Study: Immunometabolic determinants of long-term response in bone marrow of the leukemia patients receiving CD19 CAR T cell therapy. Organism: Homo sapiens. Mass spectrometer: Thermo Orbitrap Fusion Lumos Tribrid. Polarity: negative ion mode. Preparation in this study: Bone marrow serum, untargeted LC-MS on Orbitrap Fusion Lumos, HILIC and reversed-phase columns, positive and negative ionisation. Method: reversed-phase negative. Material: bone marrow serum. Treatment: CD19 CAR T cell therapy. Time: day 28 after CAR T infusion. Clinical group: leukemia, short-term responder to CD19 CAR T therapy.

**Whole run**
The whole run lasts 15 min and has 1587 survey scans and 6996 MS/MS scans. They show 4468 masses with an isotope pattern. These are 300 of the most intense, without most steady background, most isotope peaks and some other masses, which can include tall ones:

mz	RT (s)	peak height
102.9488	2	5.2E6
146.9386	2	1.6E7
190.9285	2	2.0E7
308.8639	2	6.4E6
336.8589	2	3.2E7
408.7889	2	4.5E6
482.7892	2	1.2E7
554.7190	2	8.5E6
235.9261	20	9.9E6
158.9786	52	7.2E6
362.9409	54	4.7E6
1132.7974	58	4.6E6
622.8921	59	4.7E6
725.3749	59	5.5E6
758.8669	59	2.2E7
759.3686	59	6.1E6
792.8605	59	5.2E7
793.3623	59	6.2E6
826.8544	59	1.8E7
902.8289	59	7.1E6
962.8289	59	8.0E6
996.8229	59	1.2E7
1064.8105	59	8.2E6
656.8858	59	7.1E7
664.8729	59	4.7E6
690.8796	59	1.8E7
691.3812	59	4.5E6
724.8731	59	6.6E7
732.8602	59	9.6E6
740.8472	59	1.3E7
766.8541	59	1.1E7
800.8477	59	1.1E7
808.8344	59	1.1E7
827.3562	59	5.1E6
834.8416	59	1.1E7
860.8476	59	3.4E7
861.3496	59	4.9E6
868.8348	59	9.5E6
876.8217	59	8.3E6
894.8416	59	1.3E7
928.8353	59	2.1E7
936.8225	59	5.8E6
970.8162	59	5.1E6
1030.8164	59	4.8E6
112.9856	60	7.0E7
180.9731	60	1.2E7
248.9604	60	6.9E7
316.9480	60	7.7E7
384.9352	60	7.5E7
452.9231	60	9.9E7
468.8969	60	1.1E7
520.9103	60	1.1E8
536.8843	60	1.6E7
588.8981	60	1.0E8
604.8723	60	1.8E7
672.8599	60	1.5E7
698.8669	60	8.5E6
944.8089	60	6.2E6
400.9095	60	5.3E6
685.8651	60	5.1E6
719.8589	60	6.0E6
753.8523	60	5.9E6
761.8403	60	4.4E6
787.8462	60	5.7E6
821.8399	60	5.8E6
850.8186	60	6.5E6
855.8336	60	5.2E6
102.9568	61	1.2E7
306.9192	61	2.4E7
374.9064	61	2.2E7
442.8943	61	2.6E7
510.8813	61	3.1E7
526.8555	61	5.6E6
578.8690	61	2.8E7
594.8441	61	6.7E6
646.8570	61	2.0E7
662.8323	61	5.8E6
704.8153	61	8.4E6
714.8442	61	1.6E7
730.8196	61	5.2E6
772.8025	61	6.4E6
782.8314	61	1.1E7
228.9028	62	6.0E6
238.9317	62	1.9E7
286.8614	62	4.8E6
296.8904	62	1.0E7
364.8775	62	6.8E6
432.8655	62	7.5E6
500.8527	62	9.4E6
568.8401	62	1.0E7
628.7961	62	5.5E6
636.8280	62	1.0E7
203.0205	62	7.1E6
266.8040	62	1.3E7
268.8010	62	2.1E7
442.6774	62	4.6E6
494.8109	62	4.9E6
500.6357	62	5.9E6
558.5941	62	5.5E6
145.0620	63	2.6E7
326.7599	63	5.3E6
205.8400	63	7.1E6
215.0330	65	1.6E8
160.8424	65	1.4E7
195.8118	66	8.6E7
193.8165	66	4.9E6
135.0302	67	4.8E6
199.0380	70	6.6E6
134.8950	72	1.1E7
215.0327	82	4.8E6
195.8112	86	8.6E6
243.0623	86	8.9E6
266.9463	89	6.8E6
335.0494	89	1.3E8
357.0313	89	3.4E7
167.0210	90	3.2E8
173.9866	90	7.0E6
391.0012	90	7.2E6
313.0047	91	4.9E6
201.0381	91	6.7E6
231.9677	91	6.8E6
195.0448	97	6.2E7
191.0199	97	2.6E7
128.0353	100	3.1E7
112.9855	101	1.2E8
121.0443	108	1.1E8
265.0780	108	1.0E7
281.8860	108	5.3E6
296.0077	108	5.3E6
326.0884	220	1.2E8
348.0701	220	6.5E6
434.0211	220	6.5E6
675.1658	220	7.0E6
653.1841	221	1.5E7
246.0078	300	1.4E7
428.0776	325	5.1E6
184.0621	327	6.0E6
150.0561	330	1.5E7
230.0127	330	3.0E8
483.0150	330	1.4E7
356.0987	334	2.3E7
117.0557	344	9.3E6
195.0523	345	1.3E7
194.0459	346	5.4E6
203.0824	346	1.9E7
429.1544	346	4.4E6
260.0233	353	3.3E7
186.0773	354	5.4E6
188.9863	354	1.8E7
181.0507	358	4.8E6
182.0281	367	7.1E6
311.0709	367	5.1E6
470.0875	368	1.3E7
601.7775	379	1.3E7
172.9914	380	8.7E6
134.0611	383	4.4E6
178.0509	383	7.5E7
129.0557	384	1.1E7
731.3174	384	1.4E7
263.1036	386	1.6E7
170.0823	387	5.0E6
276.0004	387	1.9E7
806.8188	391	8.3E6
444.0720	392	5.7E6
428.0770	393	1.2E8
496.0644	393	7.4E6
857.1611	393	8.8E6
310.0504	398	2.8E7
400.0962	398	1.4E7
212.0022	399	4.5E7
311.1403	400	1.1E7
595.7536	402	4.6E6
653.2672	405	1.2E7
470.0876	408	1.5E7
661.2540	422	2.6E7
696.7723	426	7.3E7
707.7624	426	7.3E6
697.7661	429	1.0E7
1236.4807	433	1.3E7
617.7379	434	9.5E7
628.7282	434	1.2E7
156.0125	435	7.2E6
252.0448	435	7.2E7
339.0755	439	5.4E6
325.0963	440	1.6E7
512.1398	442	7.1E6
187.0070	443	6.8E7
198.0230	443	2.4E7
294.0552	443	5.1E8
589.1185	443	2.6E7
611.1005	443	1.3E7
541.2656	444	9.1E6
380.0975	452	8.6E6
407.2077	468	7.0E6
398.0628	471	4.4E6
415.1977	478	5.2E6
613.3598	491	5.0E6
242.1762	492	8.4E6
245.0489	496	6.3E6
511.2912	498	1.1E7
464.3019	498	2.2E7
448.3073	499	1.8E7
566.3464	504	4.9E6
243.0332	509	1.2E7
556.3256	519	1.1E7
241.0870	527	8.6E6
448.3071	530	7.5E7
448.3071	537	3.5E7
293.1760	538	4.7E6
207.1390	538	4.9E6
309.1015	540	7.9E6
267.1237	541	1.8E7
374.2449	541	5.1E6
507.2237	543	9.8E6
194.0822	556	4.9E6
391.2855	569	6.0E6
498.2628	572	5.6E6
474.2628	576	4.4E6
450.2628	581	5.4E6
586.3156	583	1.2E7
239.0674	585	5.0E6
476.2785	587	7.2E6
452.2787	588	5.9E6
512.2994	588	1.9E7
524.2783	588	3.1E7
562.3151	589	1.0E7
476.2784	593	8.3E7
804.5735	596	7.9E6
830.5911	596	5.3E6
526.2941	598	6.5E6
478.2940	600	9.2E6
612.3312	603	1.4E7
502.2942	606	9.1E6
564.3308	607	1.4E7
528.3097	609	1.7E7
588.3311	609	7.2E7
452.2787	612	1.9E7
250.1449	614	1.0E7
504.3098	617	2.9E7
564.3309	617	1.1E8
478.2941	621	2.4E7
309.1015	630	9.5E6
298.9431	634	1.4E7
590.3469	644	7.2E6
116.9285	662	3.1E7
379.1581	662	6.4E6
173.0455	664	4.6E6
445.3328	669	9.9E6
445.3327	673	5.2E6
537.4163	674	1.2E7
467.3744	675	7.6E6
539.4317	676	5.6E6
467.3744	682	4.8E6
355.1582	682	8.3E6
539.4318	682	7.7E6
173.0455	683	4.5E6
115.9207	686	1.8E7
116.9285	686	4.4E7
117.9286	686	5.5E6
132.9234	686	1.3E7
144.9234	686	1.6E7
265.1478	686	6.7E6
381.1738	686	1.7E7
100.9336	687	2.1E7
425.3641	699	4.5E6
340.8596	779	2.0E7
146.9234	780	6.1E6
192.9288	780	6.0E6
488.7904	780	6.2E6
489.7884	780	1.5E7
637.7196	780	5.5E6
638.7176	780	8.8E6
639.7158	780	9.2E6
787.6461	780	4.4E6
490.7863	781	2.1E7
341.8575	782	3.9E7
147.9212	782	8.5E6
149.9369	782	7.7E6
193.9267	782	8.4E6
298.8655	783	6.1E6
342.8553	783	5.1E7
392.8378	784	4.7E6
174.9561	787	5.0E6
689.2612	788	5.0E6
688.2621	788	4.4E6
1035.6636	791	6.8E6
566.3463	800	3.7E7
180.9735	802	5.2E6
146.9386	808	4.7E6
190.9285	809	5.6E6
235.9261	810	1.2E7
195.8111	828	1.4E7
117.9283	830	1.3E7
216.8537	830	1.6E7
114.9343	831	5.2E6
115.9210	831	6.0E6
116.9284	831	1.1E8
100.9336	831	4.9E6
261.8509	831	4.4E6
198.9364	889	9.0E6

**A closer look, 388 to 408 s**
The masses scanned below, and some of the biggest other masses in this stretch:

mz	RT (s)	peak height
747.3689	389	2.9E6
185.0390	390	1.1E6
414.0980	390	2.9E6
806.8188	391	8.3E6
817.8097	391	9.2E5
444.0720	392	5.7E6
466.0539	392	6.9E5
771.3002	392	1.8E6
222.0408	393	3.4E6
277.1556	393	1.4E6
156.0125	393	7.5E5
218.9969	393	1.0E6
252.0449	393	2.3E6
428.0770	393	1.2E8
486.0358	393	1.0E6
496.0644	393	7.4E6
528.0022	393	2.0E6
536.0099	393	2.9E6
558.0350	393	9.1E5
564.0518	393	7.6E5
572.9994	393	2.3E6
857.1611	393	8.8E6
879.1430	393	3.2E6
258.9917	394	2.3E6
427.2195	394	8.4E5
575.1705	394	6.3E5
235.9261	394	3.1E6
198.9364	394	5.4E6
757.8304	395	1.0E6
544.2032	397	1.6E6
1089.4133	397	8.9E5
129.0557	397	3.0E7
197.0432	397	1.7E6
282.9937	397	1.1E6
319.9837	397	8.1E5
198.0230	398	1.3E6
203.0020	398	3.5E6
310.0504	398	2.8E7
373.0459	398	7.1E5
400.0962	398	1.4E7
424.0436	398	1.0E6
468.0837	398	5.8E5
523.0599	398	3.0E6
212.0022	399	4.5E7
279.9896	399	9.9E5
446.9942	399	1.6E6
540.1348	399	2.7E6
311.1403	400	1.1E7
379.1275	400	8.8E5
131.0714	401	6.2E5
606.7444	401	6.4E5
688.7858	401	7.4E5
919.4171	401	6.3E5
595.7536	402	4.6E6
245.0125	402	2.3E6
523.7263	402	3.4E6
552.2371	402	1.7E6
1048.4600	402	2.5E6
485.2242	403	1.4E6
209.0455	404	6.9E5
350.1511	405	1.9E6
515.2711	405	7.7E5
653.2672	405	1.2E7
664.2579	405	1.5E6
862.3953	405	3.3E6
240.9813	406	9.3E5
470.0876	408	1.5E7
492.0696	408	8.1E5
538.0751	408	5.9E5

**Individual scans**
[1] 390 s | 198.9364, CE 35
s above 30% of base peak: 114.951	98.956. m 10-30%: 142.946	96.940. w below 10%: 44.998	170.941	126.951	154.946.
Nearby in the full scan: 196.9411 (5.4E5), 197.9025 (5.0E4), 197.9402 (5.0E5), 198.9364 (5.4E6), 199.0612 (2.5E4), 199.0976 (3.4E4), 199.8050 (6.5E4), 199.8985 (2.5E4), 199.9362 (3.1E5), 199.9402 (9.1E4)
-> Likely inorganic or metal-containing ion. (p = 0.80)

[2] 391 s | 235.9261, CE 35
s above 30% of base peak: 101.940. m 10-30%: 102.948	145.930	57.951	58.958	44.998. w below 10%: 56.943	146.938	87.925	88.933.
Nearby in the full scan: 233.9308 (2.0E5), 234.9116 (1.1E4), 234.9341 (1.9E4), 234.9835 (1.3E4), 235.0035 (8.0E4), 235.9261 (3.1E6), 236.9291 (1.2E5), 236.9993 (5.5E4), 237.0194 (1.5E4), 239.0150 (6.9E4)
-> Likely inorganic or metal-containing ion. (p = 0.80)

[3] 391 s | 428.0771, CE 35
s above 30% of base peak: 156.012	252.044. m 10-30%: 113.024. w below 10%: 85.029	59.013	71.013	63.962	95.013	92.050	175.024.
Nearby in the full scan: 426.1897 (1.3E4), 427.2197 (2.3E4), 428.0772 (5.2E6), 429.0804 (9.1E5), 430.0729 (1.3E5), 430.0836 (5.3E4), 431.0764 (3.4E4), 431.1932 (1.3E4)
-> The ion is C16H18N3O9S-. (p = 1.00). Class: Organooxygen compounds.
Annotated peaks: 252.044: C10H10N3O3S- | 156.012: C6H6NO2S- | 113.024: C5H5O3- | 85.029: C4H5O2- | 71.013: C3H3O2- | 59.013: C2H3O2-

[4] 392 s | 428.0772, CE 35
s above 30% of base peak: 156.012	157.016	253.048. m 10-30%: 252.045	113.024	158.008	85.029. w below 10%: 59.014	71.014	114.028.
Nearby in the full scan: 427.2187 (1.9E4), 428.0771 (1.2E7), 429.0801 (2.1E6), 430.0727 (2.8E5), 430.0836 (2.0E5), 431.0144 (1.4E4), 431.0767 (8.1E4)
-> Tentatively Cc1cc(N(C2OC(C(=O)O)C(O)C(O)C2O)S(=O)(=O)c2ccc(N)cc2)no1 (C16H19N3O9S, [M-H]-). (p = 0.52).
Annotated peaks: 252.045: C12H12O4S-• | 158.008: C5H4NO5- | 156.012: C6H6NO2S- | 113.024: C5H5O3- | 85.029: C4H5O2- | 71.014: C3H3O2- | 59.014: C2H3O2-
Ranked candidates for C16H19N3O9S [M-H]-: Cc1cc(N(C2OC(C(=O)O)C(O)C(O)C2O)S(=O)(=O)c2ccc(N)cc2)no1, p=0.52 | not listed, p=0.48

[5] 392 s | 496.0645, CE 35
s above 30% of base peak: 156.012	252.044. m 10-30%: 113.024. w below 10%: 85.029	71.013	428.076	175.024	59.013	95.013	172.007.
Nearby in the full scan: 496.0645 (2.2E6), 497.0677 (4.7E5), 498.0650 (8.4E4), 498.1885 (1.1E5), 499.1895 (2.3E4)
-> Comes out with scan 4, and together they fit one molecule, C16H19N3O9S, as [M-H]- there and [M-H+HCOONa]- here. So this ion is probably C17H19N3NaO11S-.
Annotated peaks: 428.076: C16H18N3O9S- loss of CHNaO2 | 175.024: C6H7O6- | 156.012: C6H6NO2S- | 113.024: C5H5O3- | 95.013: C5H3O2- | 85.029: C4H5O2- | 71.013: C3H3O2- | 59.013: C2H3O2-

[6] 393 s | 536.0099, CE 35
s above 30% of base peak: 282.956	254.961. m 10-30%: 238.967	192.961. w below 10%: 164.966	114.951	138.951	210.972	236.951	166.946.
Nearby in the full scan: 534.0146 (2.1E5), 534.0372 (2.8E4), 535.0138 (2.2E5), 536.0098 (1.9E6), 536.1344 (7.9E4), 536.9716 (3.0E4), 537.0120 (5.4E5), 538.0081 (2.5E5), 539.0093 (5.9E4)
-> Likely inorganic or metal-containing ion. (p = 0.80)

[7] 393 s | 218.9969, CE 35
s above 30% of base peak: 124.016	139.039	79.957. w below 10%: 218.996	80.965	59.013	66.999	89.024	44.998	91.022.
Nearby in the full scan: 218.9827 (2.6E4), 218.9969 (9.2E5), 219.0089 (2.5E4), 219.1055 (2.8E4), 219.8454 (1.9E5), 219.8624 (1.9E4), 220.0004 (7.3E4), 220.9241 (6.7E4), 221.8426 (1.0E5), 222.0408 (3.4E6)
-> C7H7O6S-; most likely C7H8O6S as [M-H]-. No structure assigned. (p = 1.00).
Annotated peaks: 218.996: precursor | 139.039: C7H7O3- loss of SO3 | 124.016: C6H4O3-•
Ranked candidates for C7H8O6S [M-H]-: (4-hydroxy-2-methoxyphenyl) hydrogen sulfate, COc1cc(O)ccc1OS(=O)(=O)O, p=0.15 | COc1cc(OS(=O)(=O)O)ccc1O (in silico), p=0.07 | 2-methylpyrogallol sulfate, COc1c(O)cccc1OS(=O)(=O)O, p=0.06 | not listed, p=0.72

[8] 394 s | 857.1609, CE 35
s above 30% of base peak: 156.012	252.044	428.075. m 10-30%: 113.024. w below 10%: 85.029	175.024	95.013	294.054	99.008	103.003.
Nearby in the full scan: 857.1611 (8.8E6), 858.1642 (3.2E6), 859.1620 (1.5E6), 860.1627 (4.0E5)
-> Comes out with scan 4, and together they fit one molecule, C16H19N3O9S, as [M-H]- there and [2M-H]- here. So this ion is probably C32H37N6O18S2-.
Annotated peaks: 156.012: C6H6NO2S- | 113.024: C5H5O3- | 85.029: C4H5O2-

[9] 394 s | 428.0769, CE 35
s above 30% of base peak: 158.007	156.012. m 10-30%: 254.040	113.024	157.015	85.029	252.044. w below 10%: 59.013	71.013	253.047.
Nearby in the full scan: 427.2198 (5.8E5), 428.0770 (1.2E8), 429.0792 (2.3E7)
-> The ion is C16H18N3O9S-. (p = 0.94).
Annotated peaks: 252.044: C10H10N3O3S- | 156.012: C6H6NO2S- | 113.024: C5H5O3- | 85.029: C4H5O2- | 71.013: C3H3O2- | 59.013: C2H3O2-

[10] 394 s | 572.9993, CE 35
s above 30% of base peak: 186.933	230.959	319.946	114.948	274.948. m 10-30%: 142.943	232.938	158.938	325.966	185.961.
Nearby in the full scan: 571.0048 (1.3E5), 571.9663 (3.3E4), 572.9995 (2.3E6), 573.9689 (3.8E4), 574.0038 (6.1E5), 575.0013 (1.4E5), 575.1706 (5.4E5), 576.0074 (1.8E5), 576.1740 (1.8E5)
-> Likely inorganic or metal-containing ion. (p = 0.80)

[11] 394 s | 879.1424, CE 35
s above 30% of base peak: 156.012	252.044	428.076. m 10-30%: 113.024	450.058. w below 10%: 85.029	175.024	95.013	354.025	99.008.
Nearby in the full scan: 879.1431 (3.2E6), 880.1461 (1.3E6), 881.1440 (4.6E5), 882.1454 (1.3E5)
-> Elutes with scan 4, and the two masses fit one molecule, C16H19N3O9S, as [M-H]- there and [2M+Na-2H]- here. Without that clue: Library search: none. No confident formula.

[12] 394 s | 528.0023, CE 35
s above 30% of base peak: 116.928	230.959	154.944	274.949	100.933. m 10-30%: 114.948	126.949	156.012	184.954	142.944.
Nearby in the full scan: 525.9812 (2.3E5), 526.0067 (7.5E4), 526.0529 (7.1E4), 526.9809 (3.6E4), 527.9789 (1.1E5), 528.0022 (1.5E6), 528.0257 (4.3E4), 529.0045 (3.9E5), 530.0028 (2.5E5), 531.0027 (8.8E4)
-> Likely inorganic or metal-containing ion. (p = 0.80)

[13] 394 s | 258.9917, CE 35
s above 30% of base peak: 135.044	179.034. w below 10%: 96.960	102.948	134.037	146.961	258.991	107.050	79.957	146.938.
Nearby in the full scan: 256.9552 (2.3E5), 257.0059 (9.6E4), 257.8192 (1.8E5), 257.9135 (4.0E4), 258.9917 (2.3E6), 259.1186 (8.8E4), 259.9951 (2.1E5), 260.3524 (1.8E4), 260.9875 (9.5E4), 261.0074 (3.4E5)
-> C9H7O7S-; most likely C9H8O7S as [M-H]-. No structure assigned. (p = 0.99).
Annotated peaks: 258.991: precursor | 179.034: C9H7O4- loss of SO3 | 135.044: C8H7O2- | 96.960: HO4S-
Ranked candidates for C9H8O7S [M-H]-: caffeic acid 3-sulfate, O=C(O)C=Cc1ccc(O)c(OS(=O)(=O)O)c1, p=0.12 | Caffeic acid 4-O-sulfate, O=C(O)C=Cc1ccc(OS(=O)(=O)O)c(O)c1, p=0.11 | not listed, p=0.77

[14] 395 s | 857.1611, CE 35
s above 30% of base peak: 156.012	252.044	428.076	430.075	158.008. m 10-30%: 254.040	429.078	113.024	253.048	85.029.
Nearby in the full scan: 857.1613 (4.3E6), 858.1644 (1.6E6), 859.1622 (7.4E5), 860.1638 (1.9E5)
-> Comes out with scan 4, and the two masses fit one molecule, C16H19N3O9S, as [M-H]- there and [2M-H]- here. The ion is then C32H37N6O18S2-.
Annotated peaks: 156.012: C6H6NO2S- | 113.024: C5H5O3- | 85.029: C4H5O2-

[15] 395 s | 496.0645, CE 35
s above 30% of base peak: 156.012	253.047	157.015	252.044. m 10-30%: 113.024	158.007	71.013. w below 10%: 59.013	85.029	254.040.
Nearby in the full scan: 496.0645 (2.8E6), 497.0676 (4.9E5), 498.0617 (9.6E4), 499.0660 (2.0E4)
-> Elutes with scan 4, and the two masses fit one molecule, C16H19N3O9S, as [M-H]- there and [M-H+HCOONa]- here. That would make the ion C17H19N3NaO11S-.
Annotated peaks: 254.040: C9H8N3O6- | 156.012: C6H6NO2S- | 113.024: C5H5O3- | 85.029: C4H5O2- | 71.013: C3H3O2- | 59.013: C2H3O2-

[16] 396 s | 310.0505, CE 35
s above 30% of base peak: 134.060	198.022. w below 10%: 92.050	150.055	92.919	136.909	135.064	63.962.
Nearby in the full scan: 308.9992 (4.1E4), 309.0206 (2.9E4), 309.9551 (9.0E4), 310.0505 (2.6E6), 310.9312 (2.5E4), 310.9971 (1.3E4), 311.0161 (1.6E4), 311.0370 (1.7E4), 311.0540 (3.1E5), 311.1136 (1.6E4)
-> C12H12N3O5S-; most likely C12H13N3O5S as [M-H]-. No structure assigned. (p = 0.99).
Annotated peaks: 198.022: C8H8NO3S- | 150.055: C8H8NO2- | 134.060: C8H8NO- | 92.050: C6H6N-
Ranked candidates for C12H13N3O5S [M-H]-: N4-acetyl-5-hydroxysulfamethoxazole*, CC(=O)Nc1ccc(S(=O)(=O)Nc2cc(CO)on2)cc1, p=0.19 | COc1cc(NS(=O)(=O)c2ccc(NC(C)=O)cc2)no1 (in silico), p=0.03 | not listed, p=0.78

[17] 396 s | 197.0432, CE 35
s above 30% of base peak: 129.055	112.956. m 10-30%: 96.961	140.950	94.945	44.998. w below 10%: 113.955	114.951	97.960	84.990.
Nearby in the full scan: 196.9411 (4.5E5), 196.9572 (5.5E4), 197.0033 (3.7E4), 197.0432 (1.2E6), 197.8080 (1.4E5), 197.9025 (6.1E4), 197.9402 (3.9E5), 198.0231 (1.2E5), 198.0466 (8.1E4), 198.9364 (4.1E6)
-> The ion is C7H10NaO5-. This ion alone may not settle the call. (p = 0.90).
Annotated peaks: 129.055: C6H9O3- loss of CHNaO2 | 84.990: CH2NaO3- | 44.998: CHO2-

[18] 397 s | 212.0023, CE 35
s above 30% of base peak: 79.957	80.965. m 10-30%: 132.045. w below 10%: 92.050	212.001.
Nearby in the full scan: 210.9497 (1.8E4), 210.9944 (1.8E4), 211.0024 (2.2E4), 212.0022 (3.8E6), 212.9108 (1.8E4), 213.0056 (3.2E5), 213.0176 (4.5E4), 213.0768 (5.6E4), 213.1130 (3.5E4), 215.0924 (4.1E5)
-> C8H6NO4S-; most likely C8H7NO4S as [M-H]-. No structure assigned. (p = 0.98). Class: Organic sulfuric acids and derivatives.
Annotated peaks: 212.001: precursor | 132.045: C8H6NO- loss of SO3 | 92.050: C6H6N- | 80.965: HO3S-

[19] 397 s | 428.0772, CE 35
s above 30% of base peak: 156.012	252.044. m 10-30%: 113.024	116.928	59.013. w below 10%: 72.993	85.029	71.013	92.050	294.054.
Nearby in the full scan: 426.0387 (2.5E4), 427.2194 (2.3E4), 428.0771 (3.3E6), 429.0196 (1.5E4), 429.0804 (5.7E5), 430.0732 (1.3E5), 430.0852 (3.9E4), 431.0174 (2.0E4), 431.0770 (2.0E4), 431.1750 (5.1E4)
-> The ion is C16H18N3O9S-. (p = 1.00).
Annotated peaks: 252.044: C10H10N3O3S- | 156.012: C6H6NO2S- | 113.024: C5H5O3- | 85.029: C4H5O2- | 72.993: C2HO3- | 71.013: C3H3O2- | 59.013: C2H3O2-

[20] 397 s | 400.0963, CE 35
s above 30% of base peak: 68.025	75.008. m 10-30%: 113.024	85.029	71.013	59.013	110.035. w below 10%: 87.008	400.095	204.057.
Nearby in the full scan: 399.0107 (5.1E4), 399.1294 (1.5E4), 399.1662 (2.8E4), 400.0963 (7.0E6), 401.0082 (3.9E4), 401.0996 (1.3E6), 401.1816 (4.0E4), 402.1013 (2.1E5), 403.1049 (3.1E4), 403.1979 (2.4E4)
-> C16H16F2N3O7-; most likely C16H17F2N3O7 as [M-H]-. No structure assigned. (p = 0.91). Class: Organooxygen compounds.
Annotated peaks: 400.095: precursor | 204.057: C10H7FN3O- | 113.024: C5H5O3- | 110.035: C4H4N3O- | 87.008: C3H3O3- | 85.029: C4H5O2- | 75.008: C2H3O3- | 71.013: C3H3O2- | 59.013: C2H3O2-
Ranked candidates for C16H17F2N3O7 [M-H]-: O=C(O)C1OC(OC(Cn2cncn2)c2ccc(F)cc2F)C(O)C(O)C1O (in silico), p=0.22 | not listed, p=0.78

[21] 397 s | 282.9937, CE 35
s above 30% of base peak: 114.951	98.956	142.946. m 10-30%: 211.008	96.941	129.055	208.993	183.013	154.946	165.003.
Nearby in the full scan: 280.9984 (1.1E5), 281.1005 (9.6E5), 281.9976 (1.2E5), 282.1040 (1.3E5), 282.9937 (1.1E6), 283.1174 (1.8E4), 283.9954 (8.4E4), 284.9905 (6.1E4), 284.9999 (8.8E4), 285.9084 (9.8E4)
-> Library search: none. No confident formula. Mass differences fit C2H2O3 to 208.993.

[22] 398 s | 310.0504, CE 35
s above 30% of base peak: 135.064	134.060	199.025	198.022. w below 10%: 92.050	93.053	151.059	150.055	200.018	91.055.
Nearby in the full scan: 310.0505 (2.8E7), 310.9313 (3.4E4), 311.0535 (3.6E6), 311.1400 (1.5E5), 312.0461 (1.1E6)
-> Ion formula probably C12H12N3O5S-.

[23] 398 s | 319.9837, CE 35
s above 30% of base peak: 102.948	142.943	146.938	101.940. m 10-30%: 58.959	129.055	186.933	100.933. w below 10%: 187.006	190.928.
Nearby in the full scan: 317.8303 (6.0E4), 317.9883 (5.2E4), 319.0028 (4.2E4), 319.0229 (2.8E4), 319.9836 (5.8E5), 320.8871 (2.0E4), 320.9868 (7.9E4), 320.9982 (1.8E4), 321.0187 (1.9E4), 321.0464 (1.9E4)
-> Likely inorganic or metal-containing ion. (p = 0.80)

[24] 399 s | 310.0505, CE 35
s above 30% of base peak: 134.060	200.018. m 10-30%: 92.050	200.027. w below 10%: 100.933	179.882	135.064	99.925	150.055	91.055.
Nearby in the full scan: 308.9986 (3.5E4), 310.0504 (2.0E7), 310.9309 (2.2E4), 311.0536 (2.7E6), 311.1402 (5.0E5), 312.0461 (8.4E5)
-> C12H12N3O5S-; most likely C12H13N3O5S as [M-H]-. No structure assigned. (p = 0.92).
Annotated peaks: 200.027: C10H6N3S- | 150.055: C8H8NO2- | 134.060: C8H8NO- | 92.050: C6H6N- | 91.055: C7H7-
Ranked candidates for C12H13N3O5S [M-H]-: N4-acetyl-5-hydroxysulfamethoxazole*, CC(=O)Nc1ccc(S(=O)(=O)Nc2cc(CO)on2)cc1, p=0.21 | N-[4-(3,5-dioxopiperazin-1-yl)sulfonylphenyl]acetamide, CC(=O)Nc1ccc(S(=O)(=O)N2CC(=O)NC(=O)C2)cc1, p=0.09 | COc1cc(NS(=O)(=O)c2ccc(NC(C)=O)cc2)no1 (in silico), p=0.04 | not listed, p=0.66

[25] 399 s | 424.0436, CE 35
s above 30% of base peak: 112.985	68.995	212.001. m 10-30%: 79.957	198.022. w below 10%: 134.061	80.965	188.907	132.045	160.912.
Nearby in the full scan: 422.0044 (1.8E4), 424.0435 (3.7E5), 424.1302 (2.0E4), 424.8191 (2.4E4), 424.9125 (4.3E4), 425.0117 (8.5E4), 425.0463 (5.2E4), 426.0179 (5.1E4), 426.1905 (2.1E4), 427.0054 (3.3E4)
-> Appears at about the same time as scan 16, and the two masses fit one molecule, C12H13N3O5S, as [M-H]- there and [M+CF3COO]- here. The ion is then C14H13F3N3O7S-.
Annotated peaks: 198.022: C8H8NO3S- | 134.061: C8H8NO- | 112.985: C2F3O2- | 80.965: HO3S- | 68.995: CF3-

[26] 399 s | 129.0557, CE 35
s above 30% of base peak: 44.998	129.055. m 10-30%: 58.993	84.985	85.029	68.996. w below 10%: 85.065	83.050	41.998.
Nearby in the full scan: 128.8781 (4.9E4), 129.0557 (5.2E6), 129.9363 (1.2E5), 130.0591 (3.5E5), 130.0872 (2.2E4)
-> The ion is C6H9O3-. (p = 0.99).
Annotated peaks: 129.055: precursor | 85.065: C5H9O- loss of CO2 | 85.029: C4H5O2- loss of C2H4O | 83.050: C5H7O- loss of CH2O2 | 44.998: CHO2- loss of C5H8O

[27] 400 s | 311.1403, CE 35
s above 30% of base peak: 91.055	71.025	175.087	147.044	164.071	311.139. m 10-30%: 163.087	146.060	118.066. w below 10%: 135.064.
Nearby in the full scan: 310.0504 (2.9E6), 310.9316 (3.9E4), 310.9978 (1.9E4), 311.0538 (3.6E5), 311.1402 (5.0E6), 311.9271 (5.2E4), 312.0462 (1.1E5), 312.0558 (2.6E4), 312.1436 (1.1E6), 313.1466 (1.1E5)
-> The ion is C18H19N2O3-. (p = 1.00).
Annotated peaks: 311.139: precursor | 175.087: C10H11N2O- | 164.071: C9H10NO2- | 163.087: C9H11N2O- | 147.044: C9H7O2- | 146.060: C9H8NO- | 118.066: C8H8N- | 91.055: C7H7- | 71.025: C2H3N2O-

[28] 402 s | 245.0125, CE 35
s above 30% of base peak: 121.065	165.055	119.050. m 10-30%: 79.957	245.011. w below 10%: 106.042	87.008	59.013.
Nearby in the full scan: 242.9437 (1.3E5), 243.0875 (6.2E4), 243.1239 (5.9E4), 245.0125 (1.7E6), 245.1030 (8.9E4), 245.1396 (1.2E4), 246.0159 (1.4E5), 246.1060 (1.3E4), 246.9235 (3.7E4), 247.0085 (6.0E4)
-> [M-H]-, C9H10O6S, O=C(O)CCc1cccc(OS(=O)(=O)O)c1, 3-(3-Hydroxyphenyl)propionic acid sulfate [level 2] Stereochemistry is not determined.
Annotated peaks: 245.011: precursor | 165.055: C9H9O3- (piece *Oc1cccc(CCC(=O)O)c1) | 121.065: C8H9O- | 119.050: C8H7O-

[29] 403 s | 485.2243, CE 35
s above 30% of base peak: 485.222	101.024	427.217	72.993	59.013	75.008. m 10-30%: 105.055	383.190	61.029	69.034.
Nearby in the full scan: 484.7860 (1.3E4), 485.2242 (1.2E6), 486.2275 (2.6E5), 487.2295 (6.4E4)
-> Ion formula probably C20H37O13-. (p = 0.61).
Annotated peaks: 485.222: precursor | 427.217: C18H35O11- loss of C2H2O2 | 383.190: C16H31O10- | 105.055: C4H9O3- | 101.024: C4H5O3- | 75.008: C2H3O3- | 72.993: C2HO3- | 69.034: C4H5O- | 61.029: C2H5O2- | 59.013: C2H3O2-

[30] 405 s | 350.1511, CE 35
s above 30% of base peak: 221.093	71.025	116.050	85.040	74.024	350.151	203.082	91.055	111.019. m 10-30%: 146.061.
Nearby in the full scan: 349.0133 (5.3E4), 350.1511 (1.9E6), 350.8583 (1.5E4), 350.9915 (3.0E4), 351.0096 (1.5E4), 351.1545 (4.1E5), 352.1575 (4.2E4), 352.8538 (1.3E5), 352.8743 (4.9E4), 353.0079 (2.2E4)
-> Likely H-phe-trp-oh, NC(Cc1ccccc1)C(=O)NC(Cc1c[nH]c2ccccc12)C(=O)O or a close isomer (C20H21N3O3, [M-H]-). (p = 0.78).
Annotated peaks: 350.151: precursor | 221.093: C11H13N2O3- | 203.082: C11H11N2O2- | 146.061: C9H8NO- | 116.050: C8H6N- | 111.019: C4H3N2O2- | 91.055: C7H7- | 85.040: C3H5N2O- | 74.024: C2H4NO2- | 71.025: C2H3N2O-

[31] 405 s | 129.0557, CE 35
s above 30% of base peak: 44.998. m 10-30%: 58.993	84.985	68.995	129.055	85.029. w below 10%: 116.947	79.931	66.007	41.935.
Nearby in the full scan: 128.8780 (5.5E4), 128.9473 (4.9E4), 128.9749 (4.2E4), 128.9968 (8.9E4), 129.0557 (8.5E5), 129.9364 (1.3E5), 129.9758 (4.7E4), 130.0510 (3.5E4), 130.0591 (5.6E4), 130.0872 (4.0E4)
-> The ion is C6H9O3-. (p = 0.99).
Annotated peaks: 129.055: precursor | 85.029: C4H5O2- loss of C2H4O | 44.998: CHO2- loss of C5H8O

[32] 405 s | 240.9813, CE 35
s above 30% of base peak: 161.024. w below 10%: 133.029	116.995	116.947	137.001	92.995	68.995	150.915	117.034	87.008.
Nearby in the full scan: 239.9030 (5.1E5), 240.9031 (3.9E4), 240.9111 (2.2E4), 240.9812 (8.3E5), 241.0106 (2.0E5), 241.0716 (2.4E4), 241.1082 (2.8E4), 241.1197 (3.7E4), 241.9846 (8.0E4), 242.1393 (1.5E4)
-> Likely Umbelliferone sulfate, O=c1ccc2ccc(OS(=O)(=O)O)cc2o1 or a close isomer (C9H6O6S, [M-H]-). (p = 0.82).
Annotated peaks: 161.024: C9H5O3- loss of SO3 | 133.029: C8H5O2-
Ranked candidates for C9H6O6S [M-H]-: Umbelliferone sulfate, O=c1ccc2ccc(OS(=O)(=O)O)cc2o1, p=0.31 | not listed, p=0.69

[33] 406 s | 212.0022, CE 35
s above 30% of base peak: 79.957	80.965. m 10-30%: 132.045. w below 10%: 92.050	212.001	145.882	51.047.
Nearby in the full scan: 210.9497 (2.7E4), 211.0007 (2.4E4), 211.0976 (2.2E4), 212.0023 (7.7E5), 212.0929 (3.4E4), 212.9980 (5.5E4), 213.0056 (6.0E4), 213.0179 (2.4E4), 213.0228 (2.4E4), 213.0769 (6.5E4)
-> C8H6NO4S-; most likely C8H7NO4S as [M-H]-. No structure assigned. (p = 0.97).
Annotated peaks: 212.001: precursor | 132.045: C8H6NO- loss of SO3 | 92.050: C6H6N- | 80.965: HO3S-

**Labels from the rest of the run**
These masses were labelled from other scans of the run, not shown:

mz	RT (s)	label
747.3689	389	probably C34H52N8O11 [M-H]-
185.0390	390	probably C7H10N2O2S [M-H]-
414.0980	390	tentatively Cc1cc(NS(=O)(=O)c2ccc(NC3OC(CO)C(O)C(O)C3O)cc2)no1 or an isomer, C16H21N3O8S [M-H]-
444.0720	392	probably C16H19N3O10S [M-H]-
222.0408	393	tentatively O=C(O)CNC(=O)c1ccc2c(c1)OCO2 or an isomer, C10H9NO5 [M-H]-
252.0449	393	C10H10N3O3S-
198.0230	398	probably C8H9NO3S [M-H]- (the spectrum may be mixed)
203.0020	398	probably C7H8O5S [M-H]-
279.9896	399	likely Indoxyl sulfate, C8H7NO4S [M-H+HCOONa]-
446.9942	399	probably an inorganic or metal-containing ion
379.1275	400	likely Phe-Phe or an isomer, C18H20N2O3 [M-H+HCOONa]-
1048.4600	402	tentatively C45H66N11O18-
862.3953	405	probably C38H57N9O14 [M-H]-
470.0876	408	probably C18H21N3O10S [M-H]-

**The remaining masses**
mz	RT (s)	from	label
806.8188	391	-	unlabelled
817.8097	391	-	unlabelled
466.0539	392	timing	probably [M+Na-2H]- of the molecule that gives 444.0720 (C16H19N3O10S)
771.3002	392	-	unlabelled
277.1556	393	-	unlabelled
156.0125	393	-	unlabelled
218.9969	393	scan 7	probably C7H8O6S [M-H]-
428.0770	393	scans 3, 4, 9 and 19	tentatively Cc1cc(N(C2OC(C(=O)O)C(O)C(O)C2O)S(=O)(=O)c2ccc(N)cc2)no1, C16H19N3O9S [M-H]-
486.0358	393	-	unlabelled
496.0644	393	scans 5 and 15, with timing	probably [M-H+HCOONa]- of the molecule that gives 428.0770 (C16H19N3O9S)
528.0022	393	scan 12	probably an inorganic or metal-containing ion
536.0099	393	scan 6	probably an inorganic or metal-containing ion
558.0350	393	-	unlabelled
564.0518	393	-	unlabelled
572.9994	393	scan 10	probably an inorganic or metal-containing ion
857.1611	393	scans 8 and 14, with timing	probably [2M-H]- of the molecule that gives 428.0770 (C16H19N3O9S)
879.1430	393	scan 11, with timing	probably [2M+Na-2H]- of the molecule that gives 428.0770 (C16H19N3O9S)
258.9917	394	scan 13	probably C9H8O7S [M-H]-
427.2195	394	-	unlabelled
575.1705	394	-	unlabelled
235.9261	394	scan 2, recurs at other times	probably an inorganic or metal-containing ion (perhaps background, or a peak's tail)
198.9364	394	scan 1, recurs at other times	probably an inorganic or metal-containing ion (perhaps background, or a peak's tail)
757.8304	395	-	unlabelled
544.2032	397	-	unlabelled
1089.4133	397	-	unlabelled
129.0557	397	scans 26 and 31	C6H9O3-
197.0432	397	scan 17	probably C7H10NaO5-
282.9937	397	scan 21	unlabelled
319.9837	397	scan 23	probably an inorganic or metal-containing ion
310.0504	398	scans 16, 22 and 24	probably C12H13N3O5S [M-H]-
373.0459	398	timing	probably [M+NO3]- of the molecule that gives 310.0504 (C12H13N3O5S)
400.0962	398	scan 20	probably C16H17F2N3O7 [M-H]-
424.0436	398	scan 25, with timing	probably [M+CF3COO]- of the molecule that gives 310.0504 (C12H13N3O5S)
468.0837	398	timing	probably [M-H+HCOONa]- of the molecule that gives 400.0962 (C16H17F2N3O7)
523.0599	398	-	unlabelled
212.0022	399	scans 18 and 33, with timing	probably [M-H]- of the molecule that gives 279.9896 (likely Indoxyl sulfate)
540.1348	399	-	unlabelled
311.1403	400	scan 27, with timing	probably [M-H]- of the molecule that gives 379.1275 (likely Phe-Phe or an isomer)
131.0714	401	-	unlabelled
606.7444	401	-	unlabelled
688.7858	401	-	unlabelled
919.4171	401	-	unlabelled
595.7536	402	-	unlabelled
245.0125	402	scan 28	putatively 3-(3-Hydroxyphenyl)propionic acid sulfate, C9H10O6S [M-H]-
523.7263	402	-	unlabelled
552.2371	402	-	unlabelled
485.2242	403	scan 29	tentatively C20H37O13-
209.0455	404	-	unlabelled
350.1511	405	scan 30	likely H-phe-trp-oh or an isomer, C20H21N3O3 [M-H]-
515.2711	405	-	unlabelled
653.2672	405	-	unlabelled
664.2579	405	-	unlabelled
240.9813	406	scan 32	likely Umbelliferone sulfate or an isomer, C9H6O6S [M-H]-
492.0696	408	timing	probably [M+Na-2H]- of the molecule that gives 470.0876 (C18H21N3O10S)
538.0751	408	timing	probably [M-H+HCOONa]- of the molecule that gives 470.0876 (C18H21N3O10S)

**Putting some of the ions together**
- At 392 s, 2 masses probably come from one molecule, C16H19N3O10S: 444.0720 [M-H]- and 466.0539 [M+Na-2H]-.
- At 393 s, 4 masses probably come from one molecule, tentatively Cc1cc(N(C2OC(C(=O)O)C(O)C(O)C2O)S(=O)(=O)c2ccc(N)cc2)no1 (C16H19N3O9S): 428.0770 [M-H]-, 496.0644 [M-H+HCOONa]-, 857.1611 [2M-H]- and 879.1430 [2M+Na-2H]-.
- At 398 s, 3 masses probably come from one molecule, C12H13N3O5S: 310.0504 [M-H]-, 373.0459 [M+NO3]- and 424.0436 [M+CF3COO]-.
- At 398 s, 2 masses probably come from one molecule, C16H17F2N3O7: 400.0962 [M-H]- and 468.0837 [M-H+HCOONa]-.
- At 399 s, 2 masses probably come from one molecule, likely Indoxyl sulfate (C8H7NO4S): 279.9896 [M-H+HCOONa]- and 212.0022 [M-H]-.
- At 400 s, 2 masses probably come from one molecule, likely Phe-Phe or an isomer (C18H20N2O3): 379.1275 [M-H+HCOONa]- and 311.1403 [M-H]-.
- At 408 s, 3 masses probably come from one molecule, C18H21N3O10S: 470.0876 [M-H]-, 492.0696 [M+Na-2H]- and 538.0751 [M-H+HCOONa]-.